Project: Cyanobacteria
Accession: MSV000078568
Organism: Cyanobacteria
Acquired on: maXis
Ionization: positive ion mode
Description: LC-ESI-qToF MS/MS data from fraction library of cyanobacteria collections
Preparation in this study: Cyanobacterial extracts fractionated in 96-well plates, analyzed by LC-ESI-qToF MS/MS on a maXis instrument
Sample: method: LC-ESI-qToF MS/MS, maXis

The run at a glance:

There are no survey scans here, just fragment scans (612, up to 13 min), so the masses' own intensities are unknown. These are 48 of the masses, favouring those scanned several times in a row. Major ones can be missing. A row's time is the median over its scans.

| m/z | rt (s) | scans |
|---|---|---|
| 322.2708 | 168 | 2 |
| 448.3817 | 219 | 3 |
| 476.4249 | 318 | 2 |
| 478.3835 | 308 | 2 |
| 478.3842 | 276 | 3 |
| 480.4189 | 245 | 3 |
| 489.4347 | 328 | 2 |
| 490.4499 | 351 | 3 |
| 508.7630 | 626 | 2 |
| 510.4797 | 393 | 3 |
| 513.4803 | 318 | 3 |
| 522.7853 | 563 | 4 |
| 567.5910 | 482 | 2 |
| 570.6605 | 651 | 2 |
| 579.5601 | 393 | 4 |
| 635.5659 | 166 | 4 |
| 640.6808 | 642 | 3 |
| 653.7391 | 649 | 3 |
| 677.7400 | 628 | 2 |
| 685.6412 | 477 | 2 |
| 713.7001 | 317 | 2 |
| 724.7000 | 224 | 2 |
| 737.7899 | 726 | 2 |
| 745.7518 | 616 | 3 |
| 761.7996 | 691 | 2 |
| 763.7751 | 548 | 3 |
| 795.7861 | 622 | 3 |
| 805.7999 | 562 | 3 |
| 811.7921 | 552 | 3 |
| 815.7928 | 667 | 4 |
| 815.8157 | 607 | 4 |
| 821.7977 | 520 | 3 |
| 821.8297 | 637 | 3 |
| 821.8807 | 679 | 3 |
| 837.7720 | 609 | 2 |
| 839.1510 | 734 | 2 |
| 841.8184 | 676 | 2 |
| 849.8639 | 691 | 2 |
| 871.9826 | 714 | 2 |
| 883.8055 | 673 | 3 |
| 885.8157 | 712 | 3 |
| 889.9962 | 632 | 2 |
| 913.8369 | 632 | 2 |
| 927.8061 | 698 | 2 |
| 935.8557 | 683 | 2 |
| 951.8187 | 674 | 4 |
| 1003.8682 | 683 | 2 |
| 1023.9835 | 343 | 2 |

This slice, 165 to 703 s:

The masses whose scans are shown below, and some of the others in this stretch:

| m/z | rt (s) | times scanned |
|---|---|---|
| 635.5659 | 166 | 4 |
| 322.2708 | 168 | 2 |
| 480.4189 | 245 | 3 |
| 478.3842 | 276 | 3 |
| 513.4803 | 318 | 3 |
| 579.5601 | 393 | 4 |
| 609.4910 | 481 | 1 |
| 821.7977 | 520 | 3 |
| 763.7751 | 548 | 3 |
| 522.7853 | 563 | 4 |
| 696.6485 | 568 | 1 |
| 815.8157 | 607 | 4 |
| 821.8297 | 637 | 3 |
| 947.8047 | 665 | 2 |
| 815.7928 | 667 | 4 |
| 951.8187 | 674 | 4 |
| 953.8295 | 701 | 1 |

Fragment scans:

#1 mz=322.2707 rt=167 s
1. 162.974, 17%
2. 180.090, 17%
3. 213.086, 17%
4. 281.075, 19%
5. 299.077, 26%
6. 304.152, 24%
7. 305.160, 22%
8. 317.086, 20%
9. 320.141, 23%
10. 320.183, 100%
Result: Best ion formula, uncertain: C18H37NNaO2+. Another ion of the same compound would help confirm this.

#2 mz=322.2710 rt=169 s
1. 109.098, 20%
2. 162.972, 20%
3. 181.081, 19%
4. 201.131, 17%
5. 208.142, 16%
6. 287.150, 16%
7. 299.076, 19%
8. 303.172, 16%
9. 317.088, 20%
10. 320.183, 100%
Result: Best ion formula, uncertain: C18H37NNaO2+. Another ion of the same compound would help confirm this. Much of the strong signal is not assigned to this ion.

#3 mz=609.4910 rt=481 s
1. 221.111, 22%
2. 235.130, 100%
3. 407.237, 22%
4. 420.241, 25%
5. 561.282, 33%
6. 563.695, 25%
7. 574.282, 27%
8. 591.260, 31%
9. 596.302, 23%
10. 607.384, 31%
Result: Best ion formula, uncertain: C40H65O4+. Another ion of the same compound would help confirm this. Much of the strong signal is not assigned to this ion.

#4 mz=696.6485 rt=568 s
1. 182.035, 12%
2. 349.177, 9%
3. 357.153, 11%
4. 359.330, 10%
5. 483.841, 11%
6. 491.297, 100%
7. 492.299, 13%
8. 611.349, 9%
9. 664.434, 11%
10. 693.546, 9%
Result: Best ion formula, uncertain: C43H86NO5+. A better scan would help confirm this. Much of the strong signal is not assigned to this ion.

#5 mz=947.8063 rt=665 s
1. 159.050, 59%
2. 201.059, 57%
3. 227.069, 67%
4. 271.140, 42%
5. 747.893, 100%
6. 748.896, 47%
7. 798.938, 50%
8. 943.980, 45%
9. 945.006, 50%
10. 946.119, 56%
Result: Best ion formula, uncertain: C62H107O6+.

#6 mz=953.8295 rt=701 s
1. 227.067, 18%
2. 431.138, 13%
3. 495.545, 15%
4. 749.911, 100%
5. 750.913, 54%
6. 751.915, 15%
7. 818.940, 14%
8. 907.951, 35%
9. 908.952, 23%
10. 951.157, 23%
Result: Best ion formula, uncertain: C60H109N2O6+. Another ion of the same compound would help confirm this. Much of the strong signal is not assigned to this ion.

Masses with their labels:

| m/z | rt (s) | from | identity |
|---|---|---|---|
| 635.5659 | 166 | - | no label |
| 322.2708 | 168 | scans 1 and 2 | tentatively C18H37NNaO2+ |
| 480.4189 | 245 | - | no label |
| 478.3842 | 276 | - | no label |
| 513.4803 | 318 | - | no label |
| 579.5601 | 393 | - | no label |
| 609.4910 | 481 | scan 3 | tentatively C40H65O4+ (the spectrum may be mixed) |
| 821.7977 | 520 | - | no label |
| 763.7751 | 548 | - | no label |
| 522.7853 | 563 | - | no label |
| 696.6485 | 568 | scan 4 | tentatively C43H86NO5+ (the spectrum may be mixed) |
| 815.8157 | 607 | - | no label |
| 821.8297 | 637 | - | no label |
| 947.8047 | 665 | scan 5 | tentatively C62H107O6+ |
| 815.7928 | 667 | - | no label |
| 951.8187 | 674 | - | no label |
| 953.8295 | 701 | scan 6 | tentatively C60H109N2O6+ (the spectrum may be mixed) |